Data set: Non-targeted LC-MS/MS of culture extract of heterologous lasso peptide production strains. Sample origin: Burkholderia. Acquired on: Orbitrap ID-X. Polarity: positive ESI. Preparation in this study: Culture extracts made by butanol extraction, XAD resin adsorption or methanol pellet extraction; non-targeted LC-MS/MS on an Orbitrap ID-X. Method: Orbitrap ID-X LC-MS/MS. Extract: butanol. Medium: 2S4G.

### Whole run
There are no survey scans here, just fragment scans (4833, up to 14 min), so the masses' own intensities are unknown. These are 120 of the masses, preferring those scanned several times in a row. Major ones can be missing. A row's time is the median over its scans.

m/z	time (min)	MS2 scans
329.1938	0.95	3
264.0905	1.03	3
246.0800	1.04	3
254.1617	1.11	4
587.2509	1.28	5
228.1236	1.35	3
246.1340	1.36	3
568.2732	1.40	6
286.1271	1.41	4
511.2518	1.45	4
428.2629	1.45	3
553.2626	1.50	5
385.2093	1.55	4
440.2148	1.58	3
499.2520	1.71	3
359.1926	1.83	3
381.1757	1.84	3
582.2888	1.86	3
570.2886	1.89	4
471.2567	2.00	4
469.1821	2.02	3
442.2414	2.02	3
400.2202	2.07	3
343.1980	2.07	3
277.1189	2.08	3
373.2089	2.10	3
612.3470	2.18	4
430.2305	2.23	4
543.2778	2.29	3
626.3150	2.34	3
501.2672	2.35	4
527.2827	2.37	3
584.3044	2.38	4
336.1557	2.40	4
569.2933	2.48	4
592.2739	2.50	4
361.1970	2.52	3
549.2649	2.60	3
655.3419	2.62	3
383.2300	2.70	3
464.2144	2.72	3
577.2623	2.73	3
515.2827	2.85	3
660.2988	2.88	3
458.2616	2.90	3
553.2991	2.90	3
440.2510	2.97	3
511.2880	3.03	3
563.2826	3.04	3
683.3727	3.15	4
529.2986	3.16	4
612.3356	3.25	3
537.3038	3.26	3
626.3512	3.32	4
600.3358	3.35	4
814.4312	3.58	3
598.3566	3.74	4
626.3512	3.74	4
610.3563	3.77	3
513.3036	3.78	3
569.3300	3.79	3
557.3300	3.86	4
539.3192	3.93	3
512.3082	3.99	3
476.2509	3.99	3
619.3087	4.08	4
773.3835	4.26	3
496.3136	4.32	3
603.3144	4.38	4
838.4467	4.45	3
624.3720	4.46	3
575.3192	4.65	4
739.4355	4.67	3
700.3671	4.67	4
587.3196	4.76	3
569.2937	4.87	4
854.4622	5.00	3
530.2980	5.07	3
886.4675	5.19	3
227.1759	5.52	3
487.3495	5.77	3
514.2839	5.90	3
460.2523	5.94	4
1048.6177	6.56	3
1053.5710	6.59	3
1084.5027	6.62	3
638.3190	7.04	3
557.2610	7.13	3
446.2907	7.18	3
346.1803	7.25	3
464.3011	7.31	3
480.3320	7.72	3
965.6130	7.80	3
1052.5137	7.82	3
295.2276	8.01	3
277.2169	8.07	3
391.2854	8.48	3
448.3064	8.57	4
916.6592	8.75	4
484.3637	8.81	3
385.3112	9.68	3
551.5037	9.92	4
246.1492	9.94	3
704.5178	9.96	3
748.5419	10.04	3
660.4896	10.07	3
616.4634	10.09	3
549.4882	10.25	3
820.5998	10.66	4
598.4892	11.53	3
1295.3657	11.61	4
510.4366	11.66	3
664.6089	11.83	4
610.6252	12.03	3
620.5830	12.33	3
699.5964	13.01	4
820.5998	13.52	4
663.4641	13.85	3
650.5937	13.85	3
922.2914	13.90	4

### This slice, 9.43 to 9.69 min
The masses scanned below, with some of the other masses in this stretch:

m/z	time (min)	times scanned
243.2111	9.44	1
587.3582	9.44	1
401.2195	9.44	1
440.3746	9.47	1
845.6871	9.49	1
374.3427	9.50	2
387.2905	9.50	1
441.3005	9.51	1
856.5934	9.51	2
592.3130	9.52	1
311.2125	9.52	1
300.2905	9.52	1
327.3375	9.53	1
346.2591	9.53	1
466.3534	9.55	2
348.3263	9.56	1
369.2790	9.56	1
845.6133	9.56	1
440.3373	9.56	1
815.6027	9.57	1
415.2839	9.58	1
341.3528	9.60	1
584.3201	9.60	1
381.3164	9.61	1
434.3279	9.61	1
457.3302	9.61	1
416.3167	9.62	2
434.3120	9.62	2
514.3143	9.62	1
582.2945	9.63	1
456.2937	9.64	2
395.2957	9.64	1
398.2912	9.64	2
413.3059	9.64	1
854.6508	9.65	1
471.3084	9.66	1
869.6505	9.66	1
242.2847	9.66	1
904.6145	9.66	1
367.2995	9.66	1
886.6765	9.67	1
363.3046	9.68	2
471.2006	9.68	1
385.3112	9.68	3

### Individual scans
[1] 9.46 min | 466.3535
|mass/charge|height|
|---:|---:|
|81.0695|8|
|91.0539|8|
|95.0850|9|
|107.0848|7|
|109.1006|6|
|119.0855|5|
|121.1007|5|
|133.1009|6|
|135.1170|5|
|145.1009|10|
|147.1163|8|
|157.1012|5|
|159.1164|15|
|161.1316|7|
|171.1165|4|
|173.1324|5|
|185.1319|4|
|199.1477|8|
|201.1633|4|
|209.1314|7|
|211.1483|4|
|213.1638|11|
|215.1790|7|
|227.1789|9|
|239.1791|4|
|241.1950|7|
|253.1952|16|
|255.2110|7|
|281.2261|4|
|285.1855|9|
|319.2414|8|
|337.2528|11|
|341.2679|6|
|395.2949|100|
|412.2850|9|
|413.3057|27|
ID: The ion is C27H48NO5+. Class: Steroids and steroid derivatives.
Fragment ions: 413.3057: C27H41O3+ | 395.2949: C27H39O2+ | 341.2679: C20H37O4+ | 337.2528: C24H33O+ | 319.2414: C24H31+ | 255.2110: C19H27+ | 253.1952: C19H25+ | 241.1950: C18H25+ | 239.1791: C18H23+ | 227.1789: C17H23+ | 215.1790: C16H23+ | 213.1638: C16H21+ | 211.1483: C16H19+ | 201.1633: C15H21+ | 199.1477: C15H19+ | 185.1319: C14H17+ | 173.1324: C13H17+ | 171.1165: C13H15+ | 161.1316: C12H17+ | 159.1164: C12H15+ | 157.1012: C12H13+ | 147.1163: C11H15+ | 145.1009: C11H13+ | 135.1170: C10H15+ | 133.1009: C10H13+ | 121.1007: C9H13+ | 119.0855: C9H11+ | 109.1006: C8H13+ | 107.0848: C8H11+ | 95.0850: C7H11+ | 91.0539: C7H7+ | 81.0695: C6H9+

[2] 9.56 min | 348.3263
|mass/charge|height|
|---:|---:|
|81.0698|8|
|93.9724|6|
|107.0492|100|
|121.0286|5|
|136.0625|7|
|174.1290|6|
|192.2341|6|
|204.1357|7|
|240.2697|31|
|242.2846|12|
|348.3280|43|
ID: The ion is C23H42NO+.
Structure candidates for C23H42NO [M]+, most likely first: CCCCCCCCCCCCCC[N+](C)(C)Cc1cccc(O)c1 (in silico) 0.08 | CCCCCCCCCCCCCC[N+](C)(C)C(O)c1ccccc1 (in silico) 0.04 | not listed 0.88
Fragment ions: 348.3280: C23H42NO+ (precursor) | 242.2846: C16H36N+ | 240.2697: C16H34N+ | 107.0492: C7H7O+ | 81.0698: C6H9+

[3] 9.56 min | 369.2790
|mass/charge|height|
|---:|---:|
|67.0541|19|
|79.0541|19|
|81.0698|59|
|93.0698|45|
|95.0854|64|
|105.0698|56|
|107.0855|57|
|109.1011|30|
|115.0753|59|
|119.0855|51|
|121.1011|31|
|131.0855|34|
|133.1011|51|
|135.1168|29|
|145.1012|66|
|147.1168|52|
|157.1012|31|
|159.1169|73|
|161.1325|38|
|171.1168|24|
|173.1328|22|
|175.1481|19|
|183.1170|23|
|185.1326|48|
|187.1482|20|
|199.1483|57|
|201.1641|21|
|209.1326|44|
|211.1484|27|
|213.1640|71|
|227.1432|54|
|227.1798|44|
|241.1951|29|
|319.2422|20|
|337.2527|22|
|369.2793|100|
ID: The ion is C25H37O2+. Class: Steroids and steroid derivatives.
Fragment ions: 369.2793: C25H37O2+ (precursor) | 337.2527: C24H33O+ | 319.2422: C24H31+ | 241.1951: C18H25+ | 227.1798: C17H23+ | 227.1432: C16H19O+ | 213.1640: C16H21+ | 211.1484: C16H19+ | 209.1326: C16H17+ | 201.1641: C15H21+ | 199.1483: C15H19+ | 187.1482: C14H19+ | 185.1326: C14H17+ | 183.1170: C14H15+ | 175.1481: C13H19+ | 173.1328: C13H17+ | 171.1168: C13H15+ | 161.1325: C12H17+ | 159.1169: C12H15+ | 157.1012: C12H13+ | 147.1168: C11H15+ | 145.1012: C11H13+ | 135.1168: C10H15+ | 133.1011: C10H13+ | 131.0855: C10H11+ | 121.1011: C9H13+ | 119.0855: C9H11+ | 115.0753: C6H11O2+ | 109.1011: C8H13+ | 107.0855: C8H11+ | 105.0698: C8H9+ | 95.0854: C7H11+ | 93.0698: C7H9+ | 81.0698: C6H9+ | 79.0541: C6H7+ | 67.0541: C5H7+

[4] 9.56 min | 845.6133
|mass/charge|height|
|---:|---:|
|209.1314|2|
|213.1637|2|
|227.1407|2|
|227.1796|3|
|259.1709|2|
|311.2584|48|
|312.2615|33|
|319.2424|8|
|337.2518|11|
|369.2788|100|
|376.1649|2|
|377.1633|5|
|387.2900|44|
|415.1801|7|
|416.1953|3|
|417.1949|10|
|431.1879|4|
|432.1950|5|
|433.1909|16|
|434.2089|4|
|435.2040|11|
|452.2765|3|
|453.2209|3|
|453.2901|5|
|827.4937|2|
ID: The ion is C50H85O10+. Class: Steroids and steroid derivatives.
Fragment ions: 387.2900: C25H39O3+ | 369.2788: C25H37O2+ | 337.2518: C24H33O+ | 319.2424: C24H31+ | 311.2584: C19H35O3+

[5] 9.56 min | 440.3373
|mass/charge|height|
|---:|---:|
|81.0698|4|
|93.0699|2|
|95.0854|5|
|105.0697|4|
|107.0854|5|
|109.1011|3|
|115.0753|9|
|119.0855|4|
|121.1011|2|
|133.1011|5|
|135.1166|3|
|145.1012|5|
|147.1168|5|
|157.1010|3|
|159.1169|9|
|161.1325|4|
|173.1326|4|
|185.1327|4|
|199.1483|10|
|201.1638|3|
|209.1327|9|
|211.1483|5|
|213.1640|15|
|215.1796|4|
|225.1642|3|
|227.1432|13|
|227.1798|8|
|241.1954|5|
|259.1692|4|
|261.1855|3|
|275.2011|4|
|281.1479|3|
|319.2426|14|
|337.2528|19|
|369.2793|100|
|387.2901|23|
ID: [M+NH4]+ of C25H42O5. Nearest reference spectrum Cholic Acid, Methyl Ester, COC(=O)CCC(C)C1CCC2C3C(O)CC4CC(O)CCC4(C)C3CC(O)C12C; the fit is partial, so an isomer is as likely. Class: Lipids and lipid-like molecules > Steroids and steroid derivatives.
Fragment ions: 387.2901: C25H39O3+ | 369.2793: C25H37O2+ | 337.2528: C24H33O+ | 241.1954: C18H25+ | 213.1640: C16H21+ | 209.1327: C16H17+ | 199.1483: C15H19+ | 159.1169: C12H15+ | 115.0753: C6H11O2+

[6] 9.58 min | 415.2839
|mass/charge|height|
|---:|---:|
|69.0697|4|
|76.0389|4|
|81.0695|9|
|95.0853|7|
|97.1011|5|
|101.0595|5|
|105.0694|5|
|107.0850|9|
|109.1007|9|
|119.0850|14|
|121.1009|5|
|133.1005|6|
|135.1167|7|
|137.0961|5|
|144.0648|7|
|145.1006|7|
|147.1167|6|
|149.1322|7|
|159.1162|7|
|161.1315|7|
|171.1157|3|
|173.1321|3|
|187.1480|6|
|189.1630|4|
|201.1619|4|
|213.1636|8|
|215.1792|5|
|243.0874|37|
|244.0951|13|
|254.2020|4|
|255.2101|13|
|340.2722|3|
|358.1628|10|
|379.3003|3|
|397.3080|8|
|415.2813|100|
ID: Ion formula probably C24H40NaO4+. Class: Steroids and steroid derivatives.
Fragment ions: 415.2813: C24H40NaO4+ (precursor) | 255.2101: C19H27+ | 215.1792: C16H23+ | 213.1636: C16H21+ | 189.1630: C14H21+ | 187.1480: C14H19+ | 173.1321: C13H17+ | 159.1162: C12H15+ | 149.1322: C11H17+ | 147.1167: C11H15+ | 145.1006: C11H13+ | 137.0961: C9H13O+ | 135.1167: C10H15+ | 133.1005: C10H13+ | 121.1009: C9H13+ | 119.0850: C9H11+ | 109.1007: C8H13+ | 107.0850: C8H11+ | 105.0694: C8H9+ | 101.0595: C5H9O2+ | 97.1011: C7H13+ | 95.0853: C7H11+ | 81.0695: C6H9+ | 69.0697: C5H9+

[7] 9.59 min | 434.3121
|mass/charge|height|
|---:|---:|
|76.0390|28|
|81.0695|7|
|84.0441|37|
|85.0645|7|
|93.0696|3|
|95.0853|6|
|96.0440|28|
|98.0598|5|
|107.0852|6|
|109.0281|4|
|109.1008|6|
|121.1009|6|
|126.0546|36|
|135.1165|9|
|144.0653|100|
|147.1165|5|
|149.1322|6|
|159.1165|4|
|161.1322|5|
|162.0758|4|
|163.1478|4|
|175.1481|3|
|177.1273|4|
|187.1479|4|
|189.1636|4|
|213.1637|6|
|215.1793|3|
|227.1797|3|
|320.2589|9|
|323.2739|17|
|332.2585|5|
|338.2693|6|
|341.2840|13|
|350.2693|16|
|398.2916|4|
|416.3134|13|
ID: Ion C22H44NO7+, likely [M+H]+ of C22H43NO7; structure open.
Fragment ions: 350.2693: C21H36NO3+ | 338.2693: C20H36NO3+ | 332.2585: C21H34NO2+ | 320.2589: C20H34NO2+ | 213.1637: C16H21+ | 187.1479: C14H19+ | 163.1478: C12H19+ | 162.0758: C6H12NO4+ | 161.1322: C12H17+ | 159.1165: C12H15+ | 149.1322: C11H17+ | 147.1165: C11H15+ | 144.0653: C6H10NO3+ | 135.1165: C10H15+ | 126.0546: C6H8NO2+ | 121.1009: C9H13+ | 109.1008: C8H13+ | 109.0281: C6H5O2+ | 107.0852: C8H11+ | 98.0598: C5H8NO+ | 96.0440: C5H6NO+ | 95.0853: C7H11+ | 85.0645: C5H9O+ | 84.0441: C4H6NO+ | 81.0695: C6H9+ | 76.0390: C2H6NO2+

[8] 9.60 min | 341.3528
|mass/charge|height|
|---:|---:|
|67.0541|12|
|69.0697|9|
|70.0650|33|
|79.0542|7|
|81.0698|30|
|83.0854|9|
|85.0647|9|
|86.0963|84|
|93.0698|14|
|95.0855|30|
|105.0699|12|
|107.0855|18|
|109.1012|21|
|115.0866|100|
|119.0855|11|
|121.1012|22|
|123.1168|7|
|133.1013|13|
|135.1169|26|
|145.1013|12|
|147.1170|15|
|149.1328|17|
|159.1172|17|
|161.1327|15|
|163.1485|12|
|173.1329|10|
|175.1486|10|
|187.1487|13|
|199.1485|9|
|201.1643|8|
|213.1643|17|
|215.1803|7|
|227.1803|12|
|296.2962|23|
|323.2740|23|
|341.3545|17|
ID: Ion C21H45N2O+, likely [M+H]+ of C21H44N2O; structure open. Class: Fatty Acyls. This scan alone may not settle the call.
Fragment ions: 341.3545: C21H45N2O+ (precursor) | 175.1486: C13H19+ | 163.1485: C12H19+ | 161.1327: C12H17+ | 149.1328: C11H17+ | 147.1170: C11H15+ | 135.1169: C10H15+ | 133.1013: C10H13+ | 123.1168: C9H15+ | 121.1012: C9H13+ | 119.0855: C9H11+ | 115.0866: C5H11N2O+ | 109.1012: C8H13+ | 107.0855: C8H11+ | 105.0699: C8H9+ | 95.0855: C7H11+ | 93.0698: C7H9+ | 86.0963: C5H12N+ | 85.0647: C5H9O+ | 83.0854: C6H11+ | 81.0698: C6H9+ | 79.0542: C6H7+ | 70.0650: C4H8N+ | 69.0697: C5H9+ | 67.0541: C5H7+

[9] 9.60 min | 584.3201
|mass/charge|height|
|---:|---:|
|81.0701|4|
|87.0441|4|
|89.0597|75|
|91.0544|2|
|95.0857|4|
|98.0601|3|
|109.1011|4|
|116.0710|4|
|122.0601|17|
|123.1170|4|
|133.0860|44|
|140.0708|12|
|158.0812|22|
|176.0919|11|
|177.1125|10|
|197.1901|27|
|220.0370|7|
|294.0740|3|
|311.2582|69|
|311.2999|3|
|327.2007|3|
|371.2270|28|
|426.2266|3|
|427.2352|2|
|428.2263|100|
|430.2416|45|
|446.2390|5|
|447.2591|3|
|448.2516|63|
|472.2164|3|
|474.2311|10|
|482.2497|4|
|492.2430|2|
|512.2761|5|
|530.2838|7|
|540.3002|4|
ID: Ion C31H47NNaO8+, likely [M+Na]+ of C31H47NO8; structure open. This scan alone may not settle the call.
Fragment ions: 430.2416: C19H37NNaO8+ | 428.2263: C19H35NNaO8+ | 311.2582: C19H35O3+ | 220.0370: C12H7NNaO2+ | 197.1901: C13H25O+ | 176.0919: C7H14NO4+ | 158.0812: C7H12NO3+ | 140.0708: C7H10NO2+ | 123.1170: C9H15+ | 122.0601: C7H8NO+ | 116.0710: C5H10NO2+ | 109.1011: C8H13+ | 95.0857: C7H11+

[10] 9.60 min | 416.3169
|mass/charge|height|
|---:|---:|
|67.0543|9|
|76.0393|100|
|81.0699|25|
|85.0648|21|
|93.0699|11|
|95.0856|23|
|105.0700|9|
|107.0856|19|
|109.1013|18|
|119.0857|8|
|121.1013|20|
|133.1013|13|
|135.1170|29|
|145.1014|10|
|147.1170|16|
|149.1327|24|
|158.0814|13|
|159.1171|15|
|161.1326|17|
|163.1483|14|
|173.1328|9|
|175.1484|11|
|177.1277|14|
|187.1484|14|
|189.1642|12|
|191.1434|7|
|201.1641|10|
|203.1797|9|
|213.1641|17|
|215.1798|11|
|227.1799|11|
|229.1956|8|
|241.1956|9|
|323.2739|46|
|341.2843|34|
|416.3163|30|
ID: The ion is C26H42NO3+. Class: Steroids and steroid derivatives.
Fragment ions: 416.3163: C26H42NO3+ (precursor) | 341.2843: C24H37O+ | 323.2739: C24H35+ | 241.1956: C18H25+ | 229.1956: C17H25+ | 227.1799: C17H23+ | 215.1798: C16H23+ | 213.1641: C16H21+ | 203.1797: C15H23+ | 201.1641: C15H21+ | 191.1434: C13H19O+ | 189.1642: C14H21+ | 187.1484: C14H19+ | 177.1277: C12H17O+ | 175.1484: C13H19+ | 173.1328: C13H17+ | 163.1483: C12H19+ | 161.1326: C12H17+ | 159.1171: C12H15+ | 158.0814: C7H12NO3+ | 149.1327: C11H17+ | 147.1170: C11H15+ | 145.1014: C11H13+ | 135.1170: C10H15+ | 133.1013: C10H13+ | 121.1013: C9H13+ | 119.0857: C9H11+ | 109.1013: C8H13+ | 107.0856: C8H11+ | 105.0700: C8H9+ | 95.0856: C7H11+ | 93.0699: C7H9+ | 85.0648: C5H9O+ | 81.0699: C6H9+ | 76.0393: C2H6NO2+ | 67.0543: C5H7+

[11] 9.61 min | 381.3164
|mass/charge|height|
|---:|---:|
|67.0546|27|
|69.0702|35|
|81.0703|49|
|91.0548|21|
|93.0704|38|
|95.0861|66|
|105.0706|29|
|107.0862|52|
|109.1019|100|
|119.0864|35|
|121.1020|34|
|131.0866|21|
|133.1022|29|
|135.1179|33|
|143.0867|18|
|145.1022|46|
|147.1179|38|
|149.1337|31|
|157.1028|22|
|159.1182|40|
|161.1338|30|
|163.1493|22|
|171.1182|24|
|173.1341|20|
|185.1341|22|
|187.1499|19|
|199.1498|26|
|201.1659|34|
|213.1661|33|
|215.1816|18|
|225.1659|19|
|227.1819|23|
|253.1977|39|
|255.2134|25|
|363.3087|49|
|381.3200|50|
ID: The ion is C27H41O+. This scan alone may not settle the call.

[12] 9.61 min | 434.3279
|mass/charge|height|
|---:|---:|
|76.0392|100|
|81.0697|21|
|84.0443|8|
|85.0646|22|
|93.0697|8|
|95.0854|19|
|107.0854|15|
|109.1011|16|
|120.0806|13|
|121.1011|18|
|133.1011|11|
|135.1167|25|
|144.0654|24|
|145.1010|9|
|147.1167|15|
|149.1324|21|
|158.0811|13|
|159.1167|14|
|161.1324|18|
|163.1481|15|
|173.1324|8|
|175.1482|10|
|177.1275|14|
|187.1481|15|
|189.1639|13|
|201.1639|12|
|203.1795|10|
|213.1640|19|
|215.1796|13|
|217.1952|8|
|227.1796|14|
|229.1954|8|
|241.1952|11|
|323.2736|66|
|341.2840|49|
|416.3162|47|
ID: C26H43NO4, seen as [M+H]+. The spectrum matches Glycolithocholic acid, CC(CCC(=O)NCC(=O)O)C1CCC2C3CCC4CC(O)CCC4(C)C3CCC12C (MSI level 2). (Steroids and steroid derivatives).
Fragment ions: 416.3162: C26H42NO3+ | 341.2840: C24H37O+ | 323.2736: C24H35+ | 241.1952: C18H25+ | 227.1796: C17H23+ | 215.1796: C16H23+ | 213.1640: C16H21+ | 203.1795: C15H23+ | 201.1639: C15H21+ | 189.1639: C14H21+ | 187.1481: C14H19+ | 175.1482: C13H19+ | 173.1324: C13H17+ | 163.1481: C12H19+ | 161.1324: C12H17+ | 159.1167: C12H15+ | 158.0811: C7H12NO3+ (*C(C)CCC(=O)NCC(=O)O) | 149.1324: C11H17+ | 147.1167: C11H15+ | 145.1010: C11H13+ | 135.1167: C10H15+ | 133.1011: C10H13+ | 121.1011: C9H13+ | 109.1011: C8H13+ | 107.0854: C8H11+ | 95.0854: C7H11+ | 93.0697: C7H9+ | 85.0646: C5H9O+ | 81.0697: C6H9+ | 76.0392: C2H6NO2+

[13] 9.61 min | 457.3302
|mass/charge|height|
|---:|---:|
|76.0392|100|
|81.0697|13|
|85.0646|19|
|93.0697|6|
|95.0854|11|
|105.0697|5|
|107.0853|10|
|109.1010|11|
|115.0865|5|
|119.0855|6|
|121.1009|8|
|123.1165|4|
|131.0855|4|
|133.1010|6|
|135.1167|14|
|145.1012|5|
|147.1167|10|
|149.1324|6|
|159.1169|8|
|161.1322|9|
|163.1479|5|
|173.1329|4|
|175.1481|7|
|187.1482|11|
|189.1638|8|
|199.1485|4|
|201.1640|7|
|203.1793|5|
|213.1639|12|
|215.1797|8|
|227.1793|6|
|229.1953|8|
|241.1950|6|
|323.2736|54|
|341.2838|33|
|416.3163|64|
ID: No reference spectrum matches. No confident formula. By mass alone: 163.1479 C12H19+, 161.1322 C12H17+, 159.1169 C12H15+, 149.1324 C11H17+, 147.1167 C11H15+, 145.1012 C11H13+, 135.1167 C10H15+, 133.1010 C10H13+, 121.1009 C9H13+, 119.0855 C9H11+, 109.1010 C8H13+, 107.0853 C8H11+, 95.0854 C7H11+, 93.0697 C7H9+, 85.0646 C5H9O+, 81.0697 C6H9+, 76.0392 C2H6NO2+.

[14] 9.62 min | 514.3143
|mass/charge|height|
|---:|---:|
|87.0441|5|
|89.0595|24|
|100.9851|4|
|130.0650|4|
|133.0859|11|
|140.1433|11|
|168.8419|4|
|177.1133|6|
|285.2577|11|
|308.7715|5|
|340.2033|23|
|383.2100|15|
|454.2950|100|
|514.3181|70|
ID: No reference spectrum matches. No confident formula. By mass alone: 140.1433 C9H18N+, 133.0859 C6H13O3+, 89.0595 C4H9O2+, 87.0441 C4H7O2+. Possible markers: 89.0595 (polyethylene glycol unit).

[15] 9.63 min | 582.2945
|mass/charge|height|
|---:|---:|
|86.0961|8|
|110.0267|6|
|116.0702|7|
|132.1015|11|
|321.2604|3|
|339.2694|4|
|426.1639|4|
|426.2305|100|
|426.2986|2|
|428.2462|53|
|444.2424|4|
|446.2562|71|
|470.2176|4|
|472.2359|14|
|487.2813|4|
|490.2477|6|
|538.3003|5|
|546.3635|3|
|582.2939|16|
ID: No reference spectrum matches. No confident formula. By mass alone: 116.0702 C5H10NO2+, 86.0961 C5H12N+.

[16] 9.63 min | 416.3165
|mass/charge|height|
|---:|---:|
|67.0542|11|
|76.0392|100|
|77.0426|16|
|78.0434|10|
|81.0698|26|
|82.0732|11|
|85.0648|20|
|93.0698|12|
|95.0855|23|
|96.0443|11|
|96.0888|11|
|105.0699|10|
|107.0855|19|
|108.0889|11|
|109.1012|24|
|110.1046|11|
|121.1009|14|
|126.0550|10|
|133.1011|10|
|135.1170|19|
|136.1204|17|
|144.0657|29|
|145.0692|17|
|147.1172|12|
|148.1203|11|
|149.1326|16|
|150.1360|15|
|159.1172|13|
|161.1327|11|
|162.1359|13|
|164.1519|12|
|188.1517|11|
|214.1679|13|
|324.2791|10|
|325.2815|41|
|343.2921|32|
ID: Elutes with scan 12, and together they fit one molecule, C26H43NO4, as [M+H]+ there and [M+H-H2O]+ here. So this ion is probably C26H42NO3+.
Structure candidates, most likely first: Glycolithocholic acid, CC(CCC(=O)NCC(=O)O)C1CCC2C3CCC4CC(O)CCC4(C)C3CCC12C as [M+H-H2O]+ 0.17 | CC(CCC(C#N)C(=O)O)C1(O)CCC2C3CCC4CCCCC4(C)C3CCC21C as [M+H]+ 0.03 | not listed 0.80
Fragment ions: 161.1327: C12H17+ | 159.1172: C12H15+ | 149.1326: C11H17+ | 147.1172: C11H15+ | 144.0657: C6H10NO3+ | 135.1170: C10H15+ | 133.1011: C10H13+ | 126.0550: C6H8NO2+ | 121.1009: C9H13+ | 109.1012: C8H13+ | 107.0855: C8H11+ | 105.0699: C8H9+ | 96.0443: C5H6NO+ | 95.0855: C7H11+ | 93.0698: C7H9+ | 85.0648: C5H9O+ | 81.0698: C6H9+ | 76.0392: C2H6NO2+ | 67.0542: C5H7+

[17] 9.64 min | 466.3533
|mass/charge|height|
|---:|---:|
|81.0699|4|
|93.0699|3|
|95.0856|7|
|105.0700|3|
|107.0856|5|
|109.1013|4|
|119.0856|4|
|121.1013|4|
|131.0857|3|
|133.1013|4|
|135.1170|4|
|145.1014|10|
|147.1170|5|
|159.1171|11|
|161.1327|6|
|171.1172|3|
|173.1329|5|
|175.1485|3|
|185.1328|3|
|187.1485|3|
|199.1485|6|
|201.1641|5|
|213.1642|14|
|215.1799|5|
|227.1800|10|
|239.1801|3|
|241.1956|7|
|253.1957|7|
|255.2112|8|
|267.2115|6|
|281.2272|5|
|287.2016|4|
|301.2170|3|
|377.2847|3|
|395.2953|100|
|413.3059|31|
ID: The ion is C27H48NO5+. Class: Steroids and steroid derivatives.
Fragment ions: 413.3059: C27H41O3+ | 395.2953: C27H39O2+ | 255.2112: C19H27+ | 253.1957: C19H25+ | 241.1956: C18H25+ | 227.1800: C17H23+ | 215.1799: C16H23+ | 213.1642: C16H21+ | 201.1641: C15H21+ | 199.1485: C15H19+ | 173.1329: C13H17+ | 161.1327: C12H17+ | 159.1171: C12H15+ | 147.1170: C11H15+ | 145.1014: C11H13+ | 135.1170: C10H15+ | 133.1013: C10H13+ | 121.1013: C9H13+ | 107.0856: C8H11+ | 95.0856: C7H11+ | 81.0699: C6H9+

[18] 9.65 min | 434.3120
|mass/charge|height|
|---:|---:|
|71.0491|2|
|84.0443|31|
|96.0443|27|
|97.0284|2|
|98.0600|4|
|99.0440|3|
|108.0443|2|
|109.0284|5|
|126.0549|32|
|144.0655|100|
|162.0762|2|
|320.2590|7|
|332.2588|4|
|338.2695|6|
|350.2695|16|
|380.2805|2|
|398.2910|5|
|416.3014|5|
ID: Ion C22H44NO7+, likely [M+H]+ of C22H43NO7; structure open. Class: Organooxygen compounds.
Structure candidates for C22H43NO7 [M+H]+, most likely first: CCCCCCCCCCCCCC(O)CC(=O)NC1C(O)OC(CO)C(O)C1O (in silico) 0.08 | CCCCCCCCCCCCCC(O)CC(=O)NC(C=O)C(O)C(O)C(O)CO (in silico) 0.07 | not listed 0.85
Fragment ions: 416.3014: C22H42NO6+ | 398.2910: C22H40NO5+ | 350.2695: C21H36NO3+ | 338.2695: C20H36NO3+ | 320.2590: C20H34NO2+ | 144.0655: C6H10NO3+ | 126.0549: C6H8NO2+ | 109.0284: C6H5O2+ | 98.0600: C5H8NO+ | 96.0443: C5H6NO+ | 84.0443: C4H6NO+

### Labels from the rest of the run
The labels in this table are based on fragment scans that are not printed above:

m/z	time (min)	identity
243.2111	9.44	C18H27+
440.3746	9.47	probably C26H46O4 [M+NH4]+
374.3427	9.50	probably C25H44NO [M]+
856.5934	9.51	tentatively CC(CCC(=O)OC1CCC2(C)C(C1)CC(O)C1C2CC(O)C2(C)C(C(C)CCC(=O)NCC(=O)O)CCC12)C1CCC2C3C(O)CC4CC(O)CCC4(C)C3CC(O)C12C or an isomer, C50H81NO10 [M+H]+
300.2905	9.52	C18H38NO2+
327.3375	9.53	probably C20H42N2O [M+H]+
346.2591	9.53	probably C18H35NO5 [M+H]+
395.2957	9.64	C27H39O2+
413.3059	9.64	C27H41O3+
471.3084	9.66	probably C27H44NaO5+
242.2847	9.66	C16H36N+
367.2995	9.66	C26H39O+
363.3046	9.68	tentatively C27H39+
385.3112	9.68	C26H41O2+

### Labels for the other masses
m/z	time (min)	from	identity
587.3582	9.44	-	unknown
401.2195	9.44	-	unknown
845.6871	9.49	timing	probably [2M+H]+ of the molecule that gives 440.3746 (C26H46O4)
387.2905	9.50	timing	probably [M+H-2H2O]+ of the molecule that gives 440.3373 (tentatively Cholic Acid, Methyl Ester or an isomer)
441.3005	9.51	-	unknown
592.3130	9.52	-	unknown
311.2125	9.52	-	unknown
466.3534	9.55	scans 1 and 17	C27H48NO5+
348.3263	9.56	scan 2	C23H42NO+
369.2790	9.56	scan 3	C25H37O2+
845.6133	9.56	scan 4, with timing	probably [2M+H]+ of the molecule that gives 440.3373 (tentatively Cholic Acid, Methyl Ester or an isomer)
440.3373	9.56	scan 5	tentatively Cholic Acid, Methyl Ester or an isomer, C25H42O5 [M+NH4]+
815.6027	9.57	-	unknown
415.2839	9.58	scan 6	tentatively C24H40NaO4+
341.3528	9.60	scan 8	probably C21H44N2O [M+H]+
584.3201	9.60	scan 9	probably C31H47NO8 [M+Na]+
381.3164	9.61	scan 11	probably C27H41O+
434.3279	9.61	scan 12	putatively Glycolithocholic acid, C26H43NO4 [M+H]+
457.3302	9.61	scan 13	unknown
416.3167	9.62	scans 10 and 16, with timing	probably [M+H-H2O]+ of the molecule that gives 434.3279 (putatively Glycolithocholic acid)
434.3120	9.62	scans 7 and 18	probably C22H43NO7 [M+H]+
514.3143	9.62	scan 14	unknown
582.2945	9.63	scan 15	unknown
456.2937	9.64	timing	probably [M+Na]+ of the molecule that gives 434.3120 (C22H43NO7)
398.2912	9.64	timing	probably [M+H-2H2O]+ of the molecule that gives 434.3120 (C22H43NO7)
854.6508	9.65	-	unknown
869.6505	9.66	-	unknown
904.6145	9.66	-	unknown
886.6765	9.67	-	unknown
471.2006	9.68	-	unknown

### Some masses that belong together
- At 9.47 min, 2 masses probably come from one molecule, C26H46O4: 440.3746 [M+NH4]+ and 845.6871 [2M+H]+.
- At 9.56 min, 3 masses probably come from one molecule, tentatively Cholic Acid, Methyl Ester or an isomer (C25H42O5): 440.3373 [M+NH4]+, 387.2905 [M+H-2H2O]+ and 845.6133 [2M+H]+.
- At 9.61 min, 2 masses probably come from one molecule, putatively Glycolithocholic acid (C26H43NO4): 434.3279 [M+H]+ and 416.3167 [M+H-H2O]+.
- At 9.62 min, 3 masses probably come from one molecule, C22H43NO7: 434.3120 [M+H]+, 456.2937 [M+Na]+ and 398.2912 [M+H-2H2O]+.